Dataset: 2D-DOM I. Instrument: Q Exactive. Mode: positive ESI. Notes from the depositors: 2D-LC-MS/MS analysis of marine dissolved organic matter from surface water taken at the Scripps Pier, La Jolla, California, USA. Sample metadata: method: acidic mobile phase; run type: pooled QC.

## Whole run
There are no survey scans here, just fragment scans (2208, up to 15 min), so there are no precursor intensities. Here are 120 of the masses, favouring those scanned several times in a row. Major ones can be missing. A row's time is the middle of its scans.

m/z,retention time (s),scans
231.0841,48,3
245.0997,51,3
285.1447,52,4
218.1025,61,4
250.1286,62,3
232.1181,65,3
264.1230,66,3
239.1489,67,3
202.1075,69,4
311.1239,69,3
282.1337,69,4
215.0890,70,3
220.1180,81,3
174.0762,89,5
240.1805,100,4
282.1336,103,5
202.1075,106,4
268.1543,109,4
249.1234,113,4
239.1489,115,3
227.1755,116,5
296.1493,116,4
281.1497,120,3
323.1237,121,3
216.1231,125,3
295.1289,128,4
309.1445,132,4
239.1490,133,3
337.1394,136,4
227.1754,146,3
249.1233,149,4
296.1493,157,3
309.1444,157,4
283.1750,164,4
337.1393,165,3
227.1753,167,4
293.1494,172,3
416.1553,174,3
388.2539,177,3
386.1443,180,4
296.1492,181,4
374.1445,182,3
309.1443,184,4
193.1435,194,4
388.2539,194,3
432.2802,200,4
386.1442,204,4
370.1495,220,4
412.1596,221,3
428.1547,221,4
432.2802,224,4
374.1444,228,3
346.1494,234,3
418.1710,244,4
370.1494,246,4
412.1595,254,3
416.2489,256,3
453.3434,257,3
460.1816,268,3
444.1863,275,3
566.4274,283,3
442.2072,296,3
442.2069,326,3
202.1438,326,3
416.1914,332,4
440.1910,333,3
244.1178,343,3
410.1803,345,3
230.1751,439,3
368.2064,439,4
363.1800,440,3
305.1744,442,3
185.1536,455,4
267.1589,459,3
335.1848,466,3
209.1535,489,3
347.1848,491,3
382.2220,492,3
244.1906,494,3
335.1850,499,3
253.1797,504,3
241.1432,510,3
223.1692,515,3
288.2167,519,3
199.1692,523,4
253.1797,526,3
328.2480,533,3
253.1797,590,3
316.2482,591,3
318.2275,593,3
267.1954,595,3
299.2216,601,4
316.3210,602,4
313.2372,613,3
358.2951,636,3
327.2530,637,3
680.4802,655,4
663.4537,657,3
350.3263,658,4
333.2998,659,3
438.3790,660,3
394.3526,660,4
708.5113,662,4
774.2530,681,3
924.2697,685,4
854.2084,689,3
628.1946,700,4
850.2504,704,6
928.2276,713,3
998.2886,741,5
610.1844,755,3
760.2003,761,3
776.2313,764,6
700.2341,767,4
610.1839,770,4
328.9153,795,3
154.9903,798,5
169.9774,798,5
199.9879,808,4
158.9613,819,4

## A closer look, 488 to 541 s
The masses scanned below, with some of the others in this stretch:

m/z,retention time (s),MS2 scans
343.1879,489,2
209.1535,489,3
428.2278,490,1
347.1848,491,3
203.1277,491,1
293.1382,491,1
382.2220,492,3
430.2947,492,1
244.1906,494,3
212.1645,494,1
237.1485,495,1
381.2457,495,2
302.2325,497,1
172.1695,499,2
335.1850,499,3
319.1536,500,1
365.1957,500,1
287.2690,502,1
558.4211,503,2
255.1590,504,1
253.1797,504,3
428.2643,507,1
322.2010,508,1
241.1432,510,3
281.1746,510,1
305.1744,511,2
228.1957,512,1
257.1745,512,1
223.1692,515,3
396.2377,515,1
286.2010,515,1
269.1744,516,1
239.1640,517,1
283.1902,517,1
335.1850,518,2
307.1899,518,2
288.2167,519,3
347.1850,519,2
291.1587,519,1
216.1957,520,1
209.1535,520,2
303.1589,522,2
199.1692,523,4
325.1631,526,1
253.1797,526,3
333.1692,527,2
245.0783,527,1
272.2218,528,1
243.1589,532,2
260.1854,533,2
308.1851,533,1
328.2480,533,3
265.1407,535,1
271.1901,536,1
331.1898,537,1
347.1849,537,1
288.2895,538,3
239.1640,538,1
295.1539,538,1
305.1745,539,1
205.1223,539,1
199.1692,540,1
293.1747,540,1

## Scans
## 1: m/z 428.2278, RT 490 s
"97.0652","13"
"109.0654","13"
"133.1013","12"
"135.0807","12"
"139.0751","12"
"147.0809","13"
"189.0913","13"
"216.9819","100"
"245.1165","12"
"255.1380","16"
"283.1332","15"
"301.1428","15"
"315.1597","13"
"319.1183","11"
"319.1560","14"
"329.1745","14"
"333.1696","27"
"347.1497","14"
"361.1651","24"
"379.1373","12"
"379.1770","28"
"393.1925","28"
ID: C21H34NO8+; most likely C21H30O8 as [M+NH4]+. No structure assigned. Estimated probability 0.91.
Peak assignments:
393.1925 C21H29O7+ (H2O + NH3 lost)
379.1770 C20H27O7+
361.1651 C20H25O6+
347.1497 C19H23O6+
319.1560 C18H23O5+
315.1597 C19H23O4+
283.1332 C18H19O3+
189.0913 C12H13O2+
147.0809 C10H11O+
139.0751 C8H11O2+
135.0807 C9H11O+
133.1013 C10H13+
109.0654 C7H9O+
97.0652 C6H9O+

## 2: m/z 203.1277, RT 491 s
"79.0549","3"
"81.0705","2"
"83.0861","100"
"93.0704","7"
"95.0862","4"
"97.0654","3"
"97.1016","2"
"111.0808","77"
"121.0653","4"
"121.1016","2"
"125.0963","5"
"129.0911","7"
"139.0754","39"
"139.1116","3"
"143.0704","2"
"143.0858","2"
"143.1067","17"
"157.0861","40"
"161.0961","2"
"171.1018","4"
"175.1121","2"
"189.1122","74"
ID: C10H19O4+; most likely C10H18O4 as [M+H]+. No structure assigned. Estimated probability 0.99. Class: Fatty Acyls.
Possible structures for C10H18O4 [M+H]+ (probability):
8-ethoxy-8-oxooctanoic acid, CCOC(=O)CCCCCCC(=O)O, p=0.18
Dimethyl suberate, COC(=O)CCCCCCC(=O)OC, p=0.13
Sebacic acid, O=C(O)CCCCCCCCC(=O)O, p=0.09
COC(=O)CCCCCCCC(=O)O, p=0.08
other, p=0.52
Peak assignments:
189.1122 C9H17O4+ (CH2 lost)
157.0861 C8H13O3+ (C2H6O lost)
143.1067 C8H15O2+ (C2H4O2 lost)
139.0754 C8H11O2+
129.0911 C7H13O2+ (C3H6O2 lost)
125.0963 C8H13O+ (C2H6O3 lost)
121.0653 C8H9O+
111.0808 C7H11O+ (C3H8O3 lost)
95.0862 C7H11+
93.0704 C7H9+
83.0861 C6H11+

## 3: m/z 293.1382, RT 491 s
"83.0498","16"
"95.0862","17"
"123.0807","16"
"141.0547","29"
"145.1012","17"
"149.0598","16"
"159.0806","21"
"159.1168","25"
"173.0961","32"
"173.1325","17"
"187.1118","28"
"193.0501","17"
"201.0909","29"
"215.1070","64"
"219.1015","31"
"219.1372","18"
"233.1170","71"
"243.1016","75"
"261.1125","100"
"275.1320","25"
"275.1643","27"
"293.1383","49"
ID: Ion formula C16H21O5+; adduct and structure open. Estimated probability 1.00.
Peak assignments:
293.1383 precursor
261.1125 C15H17O4+ (CH4O lost)
243.1016 C15H15O3+
219.1015 C13H15O3+ (C3H6O2 lost)
215.1070 C14H15O2+ (C2H6O3 lost)
201.0909 C13H13O2+ (C3H8O3 lost)
193.0501 C10H9O4+
187.1118 C13H15O+
173.1325 C13H17+
173.0961 C12H13O+
159.1168 C12H15+
159.0806 C11H11O+
149.0598 C9H9O2+
145.1012 C11H13+
141.0547 C7H9O3+
123.0807 C8H11O+
95.0862 C7H11+
83.0498 C5H7O+

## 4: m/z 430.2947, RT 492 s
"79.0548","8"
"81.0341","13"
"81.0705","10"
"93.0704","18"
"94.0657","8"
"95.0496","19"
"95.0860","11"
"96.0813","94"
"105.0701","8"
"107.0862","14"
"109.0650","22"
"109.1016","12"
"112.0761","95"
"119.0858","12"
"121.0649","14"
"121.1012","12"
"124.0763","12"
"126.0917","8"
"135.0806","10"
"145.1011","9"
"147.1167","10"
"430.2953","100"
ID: Ion formula C26H40NO4+; adduct and structure open. Estimated probability 1.00.
Peak assignments:
430.2953 precursor
147.1167 C11H15+
145.1011 C11H13+
135.0806 C9H11O+
126.0917 C7H12NO+
124.0763 C7H10NO+
121.1012 C9H13+
121.0649 C8H9O+
119.0858 C9H11+
112.0761 C6H10NO+
109.1016 C8H13+
109.0650 C7H9O+
107.0862 C8H11+
105.0701 C8H9+
96.0813 C6H10N+
95.0860 C7H11+
95.0496 C6H7O+
94.0657 C6H8N+
93.0704 C7H9+
81.0705 C6H9+
81.0341 C5H5O+
79.0548 C6H7+

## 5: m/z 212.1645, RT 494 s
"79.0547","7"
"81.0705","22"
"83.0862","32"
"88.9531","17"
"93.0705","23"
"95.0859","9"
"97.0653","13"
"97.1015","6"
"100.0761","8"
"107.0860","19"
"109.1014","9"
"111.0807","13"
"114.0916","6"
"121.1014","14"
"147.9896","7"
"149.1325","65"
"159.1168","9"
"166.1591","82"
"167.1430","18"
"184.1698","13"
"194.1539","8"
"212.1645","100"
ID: Ion formula C12H22NO2+; adduct and structure open. Estimated probability 1.00.
Peak assignments:
212.1645 precursor
194.1539 C12H20NO+ (H2O lost)
184.1698 C11H22NO+ (CO lost)
167.1430 C11H19O+ (CH3NO lost)
166.1591 C11H20N+ (CH2O2 lost)
159.1168 C12H15+ (2 H2O + NH3 lost)
149.1325 C11H17+ (CH5NO2 lost)
121.1014 C9H13+ (C3H9NO2 lost)
114.0916 C6H12NO+ (C6H10O lost)
111.0807 C7H11O+
109.1014 C8H13+
107.0860 C8H11+
100.0761 C5H10NO+
97.1015 C7H13+
97.0653 C6H9O+
95.0859 C7H11+
93.0705 C7H9+
83.0862 C6H11+
81.0705 C6H9+
79.0547 C6H7+

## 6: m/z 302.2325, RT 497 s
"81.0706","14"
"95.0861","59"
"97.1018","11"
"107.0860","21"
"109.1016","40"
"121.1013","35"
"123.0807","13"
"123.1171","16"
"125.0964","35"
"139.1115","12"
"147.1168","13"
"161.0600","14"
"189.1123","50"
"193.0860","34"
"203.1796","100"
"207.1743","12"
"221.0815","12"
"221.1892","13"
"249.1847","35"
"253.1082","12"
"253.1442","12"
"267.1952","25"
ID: C16H32NO4+; most likely C16H28O4 as [M+NH4]+. No structure assigned. Estimated probability 0.92.
Peak assignments:
249.1847 C16H25O2+ (2 H2O + NH3 lost)
207.1743 C14H23O+
203.1796 C15H23+
189.1123 C9H17O4+
147.1168 C11H15+
139.1115 C9H15O+
125.0964 C8H13O+
123.1171 C9H15+
123.0807 C8H11O+
121.1013 C9H13+
109.1016 C8H13+
107.0860 C8H11+
97.1018 C7H13+
95.0861 C7H11+
81.0706 C6H9+

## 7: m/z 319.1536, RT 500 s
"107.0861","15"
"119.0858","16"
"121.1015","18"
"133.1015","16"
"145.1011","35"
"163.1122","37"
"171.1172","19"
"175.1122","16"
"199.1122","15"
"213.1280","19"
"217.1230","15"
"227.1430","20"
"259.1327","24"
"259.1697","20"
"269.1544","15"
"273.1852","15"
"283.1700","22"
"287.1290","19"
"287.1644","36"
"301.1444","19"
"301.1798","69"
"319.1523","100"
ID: Precursor loses H2O to 301.1444, CH4O to 287.1290, C2H4O2 to 259.1327. Low-mass fragments fit 171.1172 C13H15+, 163.1122 C11H15O+, 133.1015 C10H13+, 121.1015 C9H13+, 119.0858 C9H11+, 107.0861 C8H11+.

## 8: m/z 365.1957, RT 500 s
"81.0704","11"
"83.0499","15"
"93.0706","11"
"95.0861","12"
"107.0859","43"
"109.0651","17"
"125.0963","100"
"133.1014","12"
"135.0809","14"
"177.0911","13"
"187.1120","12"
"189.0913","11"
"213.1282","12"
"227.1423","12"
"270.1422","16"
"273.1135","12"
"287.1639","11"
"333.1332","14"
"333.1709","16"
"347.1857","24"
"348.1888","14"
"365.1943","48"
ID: Ion formula C20H29O6+; adduct and structure open. Estimated probability 1.00.
Peak assignments:
365.1943 precursor
347.1857 C20H27O5+ (H2O lost)
333.1709 C19H25O5+ (CH4O lost)
213.1282 C15H17O+
189.0913 C12H13O2+
187.1120 C13H15O+
177.0911 C11H13O2+
135.0809 C9H11O+
133.1014 C10H13+
125.0963 C8H13O+
109.0651 C7H9O+
107.0859 C8H11+
95.0861 C7H11+
93.0706 C7H9+
83.0499 C5H7O+
81.0704 C6H9+

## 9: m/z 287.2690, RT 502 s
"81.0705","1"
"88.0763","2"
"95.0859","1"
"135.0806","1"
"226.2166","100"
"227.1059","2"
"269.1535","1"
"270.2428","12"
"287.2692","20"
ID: C16H35N2O2+; most likely C16H34N2O2 as [M+H]+. No structure assigned. Estimated probability 0.99.
Possible structures for C16H34N2O2 [M+H]+ (probability):
N-[2-(2-hydroxyethylamino)ethyl]dodecanamide, CCCCCCCCCCCC(=O)NCCNCCO, p=0.46
other, p=0.54
Peak assignments:
287.2692 precursor
270.2428 C16H32NO2+ (NH3 lost)
226.2166 C14H28NO+ (C2H7NO lost)

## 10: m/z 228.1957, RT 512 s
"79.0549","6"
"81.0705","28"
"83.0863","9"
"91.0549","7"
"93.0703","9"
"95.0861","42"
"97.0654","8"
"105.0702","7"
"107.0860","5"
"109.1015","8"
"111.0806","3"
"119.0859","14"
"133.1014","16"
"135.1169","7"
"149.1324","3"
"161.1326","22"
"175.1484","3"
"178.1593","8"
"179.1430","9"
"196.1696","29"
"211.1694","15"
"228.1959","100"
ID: C13H26NO2+; most likely C13H25NO2 as [M+H]+. No structure assigned. Estimated probability 0.89.
Peak assignments:
228.1959 precursor
211.1694 C13H23O2+ (NH3 lost)
196.1696 C12H22NO+ (CH4O lost)
179.1430 C12H19O+
178.1593 C12H20N+
175.1484 C13H19+ (2 H2O + NH3 lost)
161.1326 C12H17+
149.1324 C11H17+
135.1169 C10H15+
133.1014 C10H13+
119.0859 C9H11+
111.0806 C7H11O+
109.1015 C8H13+
107.0860 C8H11+
105.0702 C8H9+
97.0654 C6H9O+
95.0861 C7H11+
93.0703 C7H9+
91.0549 C7H7+
83.0863 C6H11+
81.0705 C6H9+
79.0549 C6H7+

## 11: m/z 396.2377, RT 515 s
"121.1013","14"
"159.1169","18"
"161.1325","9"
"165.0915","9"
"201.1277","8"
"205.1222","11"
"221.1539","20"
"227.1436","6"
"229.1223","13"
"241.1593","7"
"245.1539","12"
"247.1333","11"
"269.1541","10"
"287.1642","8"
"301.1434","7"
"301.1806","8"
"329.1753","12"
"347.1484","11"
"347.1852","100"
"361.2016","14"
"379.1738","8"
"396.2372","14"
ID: C21H34NO6+; most likely C21H30O6 as [M+NH4]+. No structure assigned.

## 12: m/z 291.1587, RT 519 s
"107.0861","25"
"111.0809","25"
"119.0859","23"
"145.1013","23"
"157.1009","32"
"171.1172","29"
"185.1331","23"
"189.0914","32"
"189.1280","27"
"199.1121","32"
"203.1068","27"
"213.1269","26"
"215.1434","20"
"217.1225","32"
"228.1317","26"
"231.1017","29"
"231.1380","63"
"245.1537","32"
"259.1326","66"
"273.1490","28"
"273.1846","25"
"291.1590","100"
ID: Ion formula C17H23O4+; adduct and structure open. Estimated probability 0.99.
Peak assignments:
291.1590 precursor
273.1490 C17H21O3+ (H2O lost)
245.1537 C16H21O2+ (CH2O2 lost)
231.1380 C15H19O2+ (C2H4O2 lost)
231.1017 C14H15O3+ (C3H8O lost)
217.1225 C14H17O2+ (C3H6O2 lost)
215.1434 C15H19O+ (C2H4O3 lost)
203.1068 C13H15O2+ (C4H8O2 lost)
199.1121 C14H15O+ (C3H8O3 lost)
189.1280 C13H17O+
189.0914 C12H13O2+
185.1331 C14H17+
171.1172 C13H15+
157.1009 C12H13+
145.1013 C11H13+
119.0859 C9H11+
111.0809 C7H11O+
107.0861 C8H11+

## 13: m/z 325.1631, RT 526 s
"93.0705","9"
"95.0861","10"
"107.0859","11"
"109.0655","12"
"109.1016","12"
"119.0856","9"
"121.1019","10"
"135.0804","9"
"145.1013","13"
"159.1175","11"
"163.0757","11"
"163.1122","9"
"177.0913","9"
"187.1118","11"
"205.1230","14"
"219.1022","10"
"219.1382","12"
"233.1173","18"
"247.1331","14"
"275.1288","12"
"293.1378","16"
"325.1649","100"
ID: C17H25O6+; most likely C17H24O6 as [M+H]+. No structure assigned. Estimated probability 0.85.
Peak assignments:
325.1649 precursor
275.1288 C16H19O4+
247.1331 C15H19O3+ (C2H6O3 lost)
233.1173 C14H17O3+ (C3H8O3 lost)
219.1382 C14H19O2+
219.1022 C13H15O3+
205.1230 C13H17O2+
187.1118 C13H15O+
177.0913 C11H13O2+
163.1122 C11H15O+
163.0757 C10H11O2+
159.1175 C12H15+
145.1013 C11H13+
135.0804 C9H11O+
121.1019 C9H13+
119.0856 C9H11+
109.1016 C8H13+
109.0655 C7H9O+
107.0859 C8H11+
95.0861 C7H11+
93.0705 C7H9+

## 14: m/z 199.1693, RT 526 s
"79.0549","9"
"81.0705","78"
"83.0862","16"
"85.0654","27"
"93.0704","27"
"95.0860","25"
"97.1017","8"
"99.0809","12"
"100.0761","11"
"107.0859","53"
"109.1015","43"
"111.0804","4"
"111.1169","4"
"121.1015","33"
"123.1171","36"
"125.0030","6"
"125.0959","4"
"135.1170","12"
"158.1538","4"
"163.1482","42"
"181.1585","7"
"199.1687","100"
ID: Ion formula C12H23O2+; adduct and structure open. Estimated probability 1.00.
Peak assignments:
199.1687 precursor
181.1585 C12H21O+ (H2O lost)
163.1482 C12H19+ (2 H2O lost)
135.1170 C10H15+
125.0959 C8H13O+ (C4H10O lost)
123.1171 C9H15+ (C3H8O2 lost)
121.1015 C9H13+
111.1169 C8H15+ (C4H8O2 lost)
111.0804 C7H11O+ (C5H12O lost)
109.1015 C8H13+ (C4H10O2 lost)
107.0859 C8H11+
99.0809 C6H11O+
97.1017 C7H13+
95.0860 C7H11+
93.0704 C7H9+
85.0654 C5H9O+
83.0862 C6H11+
81.0705 C6H9+
79.0549 C6H7+

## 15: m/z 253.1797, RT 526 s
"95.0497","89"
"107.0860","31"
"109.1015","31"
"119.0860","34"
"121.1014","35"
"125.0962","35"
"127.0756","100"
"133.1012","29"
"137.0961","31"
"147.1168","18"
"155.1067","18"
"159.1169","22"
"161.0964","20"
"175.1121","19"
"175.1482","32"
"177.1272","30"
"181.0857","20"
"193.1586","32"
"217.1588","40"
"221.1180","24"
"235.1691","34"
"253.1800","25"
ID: C15H25O3+; most likely C15H24O3 as [M+H]+. No structure assigned. Estimated probability 0.85.
Peak assignments:
253.1800 precursor
235.1691 C15H23O2+ (H2O lost)
217.1588 C15H21O+ (2 H2O lost)
193.1586 C13H21O+ (C2H4O2 lost)
181.0857 C10H13O3+ (C5H12 lost)
177.1272 C12H17O+ (C3H8O2 lost)
175.1482 C13H19+ (C2H6O3 lost)
175.1121 C12H15O+
159.1169 C12H15+
155.1067 C9H15O2+ (C6H10O lost)
147.1168 C11H15+
137.0961 C9H13O+
133.1012 C10H13+
127.0756 C7H11O2+
125.0962 C8H13O+
121.1014 C9H13+
119.0860 C9H11+
109.1015 C8H13+
107.0860 C8H11+
95.0497 C6H7O+

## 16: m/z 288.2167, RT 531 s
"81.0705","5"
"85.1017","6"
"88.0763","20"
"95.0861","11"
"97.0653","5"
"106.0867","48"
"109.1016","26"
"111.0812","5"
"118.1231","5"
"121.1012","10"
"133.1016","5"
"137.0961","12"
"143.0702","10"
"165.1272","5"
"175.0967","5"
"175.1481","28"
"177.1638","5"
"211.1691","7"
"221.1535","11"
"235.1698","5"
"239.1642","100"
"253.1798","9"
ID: Ion formula C15H30NO4+; adduct and structure open. Estimated probability 1.00.
Peak assignments:
253.1798 C15H25O3+ (H2O + NH3 lost)
239.1642 C14H23O3+
235.1698 C15H23O2+ (2 H2O + NH3 lost)
221.1535 C14H21O2+
211.1691 C13H23O2+ (C2H7NO2 lost)
177.1638 C13H21+
175.1481 C13H19+
175.0967 C8H15O4+
143.0702 C7H11O3+
137.0961 C9H13O+
133.1016 C10H13+
121.1012 C9H13+
111.0812 C7H11O+
109.1016 C8H13+
97.0653 C6H9O+
95.0861 C7H11+
85.1017 C6H13+
81.0705 C6H9+

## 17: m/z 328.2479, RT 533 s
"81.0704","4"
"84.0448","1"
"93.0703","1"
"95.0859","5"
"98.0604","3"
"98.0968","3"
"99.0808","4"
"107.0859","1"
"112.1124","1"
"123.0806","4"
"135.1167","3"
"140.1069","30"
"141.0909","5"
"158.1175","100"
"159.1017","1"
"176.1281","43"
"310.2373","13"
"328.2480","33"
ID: Ion formula C18H34NO4+; adduct and structure open. Estimated probability 1.00.
Peak assignments:
328.2480 precursor
176.1281 C8H18NO3+
158.1175 C8H16NO2+
141.0909 C8H13O2+
140.1069 C8H14NO+
123.0806 C8H11O+
99.0808 C6H11O+
95.0859 C7H11+

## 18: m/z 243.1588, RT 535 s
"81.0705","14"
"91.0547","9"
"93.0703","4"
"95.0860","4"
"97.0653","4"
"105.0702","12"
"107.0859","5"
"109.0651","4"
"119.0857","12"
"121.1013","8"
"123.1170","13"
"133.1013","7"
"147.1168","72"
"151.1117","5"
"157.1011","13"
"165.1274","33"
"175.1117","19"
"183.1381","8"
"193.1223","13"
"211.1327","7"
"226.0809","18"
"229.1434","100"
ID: Tentatively the lipid FA 12:2;O2 methyl ester (C13H22O4, [M+H]+). Estimated probability 0.55.
Peak assignments:
229.1434 C12H21O4+ (CH2 lost)
211.1327 C12H19O3+ (CH4O lost)
193.1223 C12H17O2+
183.1381 C11H19O2+ (C2H4O2 lost)
175.1117 C12H15O+
165.1274 C11H17O+ (C2H6O3 lost)
157.1011 C12H13+
151.1117 C10H15O+ (C3H8O3 lost)
147.1168 C11H15+
133.1013 C10H13+
123.1170 C9H15+
121.1013 C9H13+
119.0857 C9H11+
107.0859 C8H11+
105.0702 C8H9+
91.0547 C7H7+
81.0705 C6H9+

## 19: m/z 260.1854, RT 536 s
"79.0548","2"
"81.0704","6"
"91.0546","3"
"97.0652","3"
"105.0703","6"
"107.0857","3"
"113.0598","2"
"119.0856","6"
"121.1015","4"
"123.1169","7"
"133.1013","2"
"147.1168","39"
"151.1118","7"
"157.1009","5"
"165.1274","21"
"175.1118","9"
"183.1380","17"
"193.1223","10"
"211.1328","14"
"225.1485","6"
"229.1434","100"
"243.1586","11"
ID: Comes out with scan 18, and the two masses fit one molecule, C13H22O4, as [M+H]+ there and [M+NH4]+ here. That would make the ion C13H26NO4+.
Peak assignments:
229.1434 C12H21O4+ (CH5N lost)
225.1485 C13H21O3+ (H2O + NH3 lost)
211.1328 C12H19O3+
193.1223 C12H17O2+
183.1380 C11H19O2+ (C2H7NO2 lost)
175.1118 C12H15O+
165.1274 C11H17O+
157.1009 C12H13+
151.1118 C10H15O+
147.1168 C11H15+
123.1169 C9H15+
119.0856 C9H11+
105.0703 C8H9+
81.0704 C6H9+

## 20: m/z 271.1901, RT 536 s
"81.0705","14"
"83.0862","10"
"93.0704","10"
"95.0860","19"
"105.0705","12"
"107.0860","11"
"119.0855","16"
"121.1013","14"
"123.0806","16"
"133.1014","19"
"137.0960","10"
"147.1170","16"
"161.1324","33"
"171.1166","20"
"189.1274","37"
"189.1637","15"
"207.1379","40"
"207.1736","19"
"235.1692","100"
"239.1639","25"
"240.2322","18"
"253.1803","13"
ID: C15H27O4+; most likely C15H26O4 as [M+H]+. No structure assigned. Estimated probability 0.89.
Peak assignments:
253.1803 C15H25O3+ (H2O lost)
235.1692 C15H23O2+ (2 H2O lost)
207.1379 C13H19O2+
189.1637 C14H21+
189.1274 C13H17O+
171.1166 C13H15+
161.1324 C12H17+
147.1170 C11H15+
137.0960 C9H13O+
133.1014 C10H13+
123.0806 C8H11O+
121.1013 C9H13+
119.0855 C9H11+
107.0860 C8H11+
105.0705 C8H9+
95.0860 C7H11+
93.0704 C7H9+
83.0862 C6H11+
81.0705 C6H9+

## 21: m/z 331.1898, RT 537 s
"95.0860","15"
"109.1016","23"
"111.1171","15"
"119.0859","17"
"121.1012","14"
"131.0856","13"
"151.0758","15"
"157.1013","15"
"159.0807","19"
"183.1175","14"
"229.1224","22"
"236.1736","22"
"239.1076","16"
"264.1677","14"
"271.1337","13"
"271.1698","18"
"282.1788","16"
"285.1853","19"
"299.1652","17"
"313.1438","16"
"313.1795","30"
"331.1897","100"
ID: Ion formula C20H27O4+; adduct and structure open. Estimated probability 0.98.
Peak assignments:
331.1897 precursor
299.1652 C19H23O3+ (CH4O lost)
285.1853 C19H25O2+ (CH2O2 lost)
271.1698 C18H23O2+ (C2H4O2 lost)
271.1337 C17H19O3+ (C3H8O lost)
229.1224 C15H17O2+
183.1175 C14H15+
159.0807 C11H11O+
157.1013 C12H13+
151.0758 C9H11O2+
131.0856 C10H11+
121.1012 C9H13+
119.0859 C9H11+
111.1171 C8H15+
109.1016 C8H13+
95.0860 C7H11+

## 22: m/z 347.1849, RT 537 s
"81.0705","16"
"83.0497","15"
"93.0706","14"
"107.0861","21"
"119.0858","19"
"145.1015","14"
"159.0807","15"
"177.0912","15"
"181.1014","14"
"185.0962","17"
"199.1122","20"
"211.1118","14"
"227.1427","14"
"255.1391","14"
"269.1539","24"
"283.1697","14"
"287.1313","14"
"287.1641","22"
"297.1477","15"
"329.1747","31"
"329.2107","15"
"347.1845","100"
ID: Ion formula C20H27O5+; adduct and structure open. Estimated probability 1.00.
Peak assignments:
347.1845 precursor
283.1697 C19H23O2+ (CH2O2 + H2O lost)
269.1539 C18H21O2+ (C2H6O3 lost)
255.1391 C17H19O2+ (C3H8O3 lost)
211.1118 C15H15O+
199.1122 C14H15O+
185.0962 C13H13O+
181.1014 C14H13+
177.0912 C11H13O2+
159.0807 C11H11O+
145.1015 C11H13+
119.0858 C9H11+
107.0861 C8H11+
93.0706 C7H9+
83.0497 C5H7O+
81.0705 C6H9+

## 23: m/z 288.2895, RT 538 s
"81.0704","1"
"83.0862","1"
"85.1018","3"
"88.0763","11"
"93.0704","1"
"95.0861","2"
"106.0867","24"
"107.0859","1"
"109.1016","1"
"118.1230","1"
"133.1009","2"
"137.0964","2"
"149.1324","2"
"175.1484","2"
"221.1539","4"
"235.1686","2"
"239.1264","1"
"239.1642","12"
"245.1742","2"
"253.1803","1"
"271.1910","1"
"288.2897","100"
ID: Ion formula C17H38NO2+; adduct and structure open. Estimated probability 0.99.
Peak assignments:
288.2897 precursor
149.1324 C11H17+
109.1016 C8H13+
107.0859 C8H11+
95.0861 C7H11+
93.0704 C7H9+
85.1018 C6H13+
83.0862 C6H11+
81.0704 C6H9+

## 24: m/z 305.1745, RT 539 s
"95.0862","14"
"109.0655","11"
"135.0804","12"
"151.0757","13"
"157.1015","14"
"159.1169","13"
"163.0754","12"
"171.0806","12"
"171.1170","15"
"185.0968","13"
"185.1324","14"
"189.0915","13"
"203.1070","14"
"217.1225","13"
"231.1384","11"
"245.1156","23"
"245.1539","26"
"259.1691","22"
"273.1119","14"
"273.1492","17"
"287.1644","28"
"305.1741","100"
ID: Ion formula C18H25O4+; adduct and structure open. Estimated probability 1.00.
Peak assignments:
305.1741 precursor
287.1644 C18H23O3+ (H2O lost)
273.1492 C17H21O3+ (CH4O lost)
245.1539 C16H21O2+ (C2H4O2 lost)
231.1384 C15H19O2+ (C3H6O2 lost)
217.1225 C14H17O2+ (C4H8O2 lost)
203.1070 C13H15O2+
189.0915 C12H13O2+
185.1324 C14H17+
185.0968 C13H13O+
171.1170 C13H15+
171.0806 C12H11O+
163.0754 C10H11O2+
159.1169 C12H15+
157.1015 C12H13+
151.0757 C9H11O2+
135.0804 C9H11O+
109.0655 C7H9O+
95.0862 C7H11+

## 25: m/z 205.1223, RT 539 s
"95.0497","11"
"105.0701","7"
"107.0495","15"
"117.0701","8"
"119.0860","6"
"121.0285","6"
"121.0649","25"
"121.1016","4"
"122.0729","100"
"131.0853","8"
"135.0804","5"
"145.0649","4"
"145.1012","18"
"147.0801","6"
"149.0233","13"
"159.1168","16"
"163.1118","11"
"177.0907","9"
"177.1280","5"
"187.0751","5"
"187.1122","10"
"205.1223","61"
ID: Ion formula C13H17O2+; adduct and structure open. May be an in-source fragment. Estimated probability 1.00.
Peak assignments:
205.1223 precursor
187.1122 C13H15O+ (H2O lost)
177.1280 C12H17O+ (CO lost)
177.0907 C11H13O2+ (C2H4 lost)
163.1118 C11H15O+ (C2H2O lost)
159.1168 C12H15+ (CH2O2 lost)
147.0801 C10H11O+ (C3H6O lost)
145.1012 C11H13+ (C2H4O2 lost)
145.0649 C10H9O+ (C3H8O lost)
135.0804 C9H11O+ (C4H6O lost)
131.0853 C10H11+ (C3H6O2 lost)
122.0729 C8H10O+•
121.1016 C9H13+ (C4H4O2 lost)
121.0649 C8H9O+ (C5H8O lost)
121.0285 C7H5O2+ (C6H12 lost)
119.0860 C9H11+ (C4H6O2 lost)
117.0701 C9H9+ (C4H8O2 lost)
107.0495 C7H7O+ (C6H10O lost)
105.0701 C8H9+
95.0497 C6H7O+

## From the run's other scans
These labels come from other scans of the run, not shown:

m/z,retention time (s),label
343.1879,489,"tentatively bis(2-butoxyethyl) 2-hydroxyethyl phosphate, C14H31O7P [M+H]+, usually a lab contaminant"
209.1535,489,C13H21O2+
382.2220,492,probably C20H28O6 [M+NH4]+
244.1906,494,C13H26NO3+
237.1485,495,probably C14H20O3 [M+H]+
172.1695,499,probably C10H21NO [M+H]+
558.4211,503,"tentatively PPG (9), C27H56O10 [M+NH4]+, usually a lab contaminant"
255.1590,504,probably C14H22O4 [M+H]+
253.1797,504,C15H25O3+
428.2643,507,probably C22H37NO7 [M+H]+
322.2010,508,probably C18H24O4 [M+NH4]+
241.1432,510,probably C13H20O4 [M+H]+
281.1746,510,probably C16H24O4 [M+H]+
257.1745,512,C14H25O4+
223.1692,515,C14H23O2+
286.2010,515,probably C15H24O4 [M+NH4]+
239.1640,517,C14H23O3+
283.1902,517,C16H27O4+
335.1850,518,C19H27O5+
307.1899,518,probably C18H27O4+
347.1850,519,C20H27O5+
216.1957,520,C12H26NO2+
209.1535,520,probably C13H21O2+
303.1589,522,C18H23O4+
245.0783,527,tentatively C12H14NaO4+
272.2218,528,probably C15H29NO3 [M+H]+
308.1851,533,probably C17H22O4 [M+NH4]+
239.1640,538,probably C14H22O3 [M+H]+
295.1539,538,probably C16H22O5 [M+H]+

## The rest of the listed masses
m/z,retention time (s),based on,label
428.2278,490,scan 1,probably C21H30O8 [M+NH4]+
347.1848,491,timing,probably [M+H-H2O]+ of the molecule that gives 382.2220 (C20H28O6)
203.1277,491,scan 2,probably C10H18O4 [M+H]+
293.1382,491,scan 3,C16H21O5+
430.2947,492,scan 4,C26H40NO4+
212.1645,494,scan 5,C12H22NO2+
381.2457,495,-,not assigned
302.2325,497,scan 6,probably C16H28O4 [M+NH4]+
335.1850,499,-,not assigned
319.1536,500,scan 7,not assigned
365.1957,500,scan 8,C20H29O6+
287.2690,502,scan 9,probably C16H34N2O2 [M+H]+
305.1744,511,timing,probably [M+H]+ of the molecule that gives 322.2010 (C18H24O4)
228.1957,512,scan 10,probably C13H25NO2 [M+H]+
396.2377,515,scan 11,probably C21H30O6 [M+NH4]+
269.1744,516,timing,probably [M+H]+ of the molecule that gives 286.2010 (C15H24O4)
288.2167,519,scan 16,C15H30NO4+
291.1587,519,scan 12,C17H23O4+
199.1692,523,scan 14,C12H23O2+
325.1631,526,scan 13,probably C17H24O6 [M+H]+
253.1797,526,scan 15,probably C15H24O3 [M+H]+
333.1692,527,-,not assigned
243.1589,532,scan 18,"tentatively FA 12:2;O2 methyl ester, C13H22O4 [M+H]+"
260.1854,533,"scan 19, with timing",probably [M+NH4]+ of the molecule that gives 243.1589 (tentatively FA 12:2;O2 methyl ester)
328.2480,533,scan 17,C18H34NO4+
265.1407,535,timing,probably [M+Na]+ of the molecule that gives 243.1589 (tentatively FA 12:2;O2 methyl ester)
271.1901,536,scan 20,probably C15H26O4 [M+H]+
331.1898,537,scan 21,C20H27O4+
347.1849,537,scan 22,C20H27O5+
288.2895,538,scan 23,C17H38NO2+
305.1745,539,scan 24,C18H25O4+
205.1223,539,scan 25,C13H17O2+
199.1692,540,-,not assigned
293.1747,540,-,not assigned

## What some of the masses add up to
- At 492 s, 2 masses probably come from one molecule, C20H28O6: 382.2220 [M+NH4]+ and 347.1848 [M+H-H2O]+.
- At 508 s, 2 masses probably come from one molecule, C18H24O4: 322.2010 [M+NH4]+ and 305.1744 [M+H]+.
- At 515 s, 2 masses probably come from one molecule, C15H24O4: 286.2010 [M+NH4]+ and 269.1744 [M+H]+.
- At 532 s, 3 masses probably come from one molecule, tentatively FA 12:2;O2 methyl ester (C13H22O4): 243.1589 [M+H]+, 265.1407 [M+Na]+ and 260.1854 [M+NH4]+.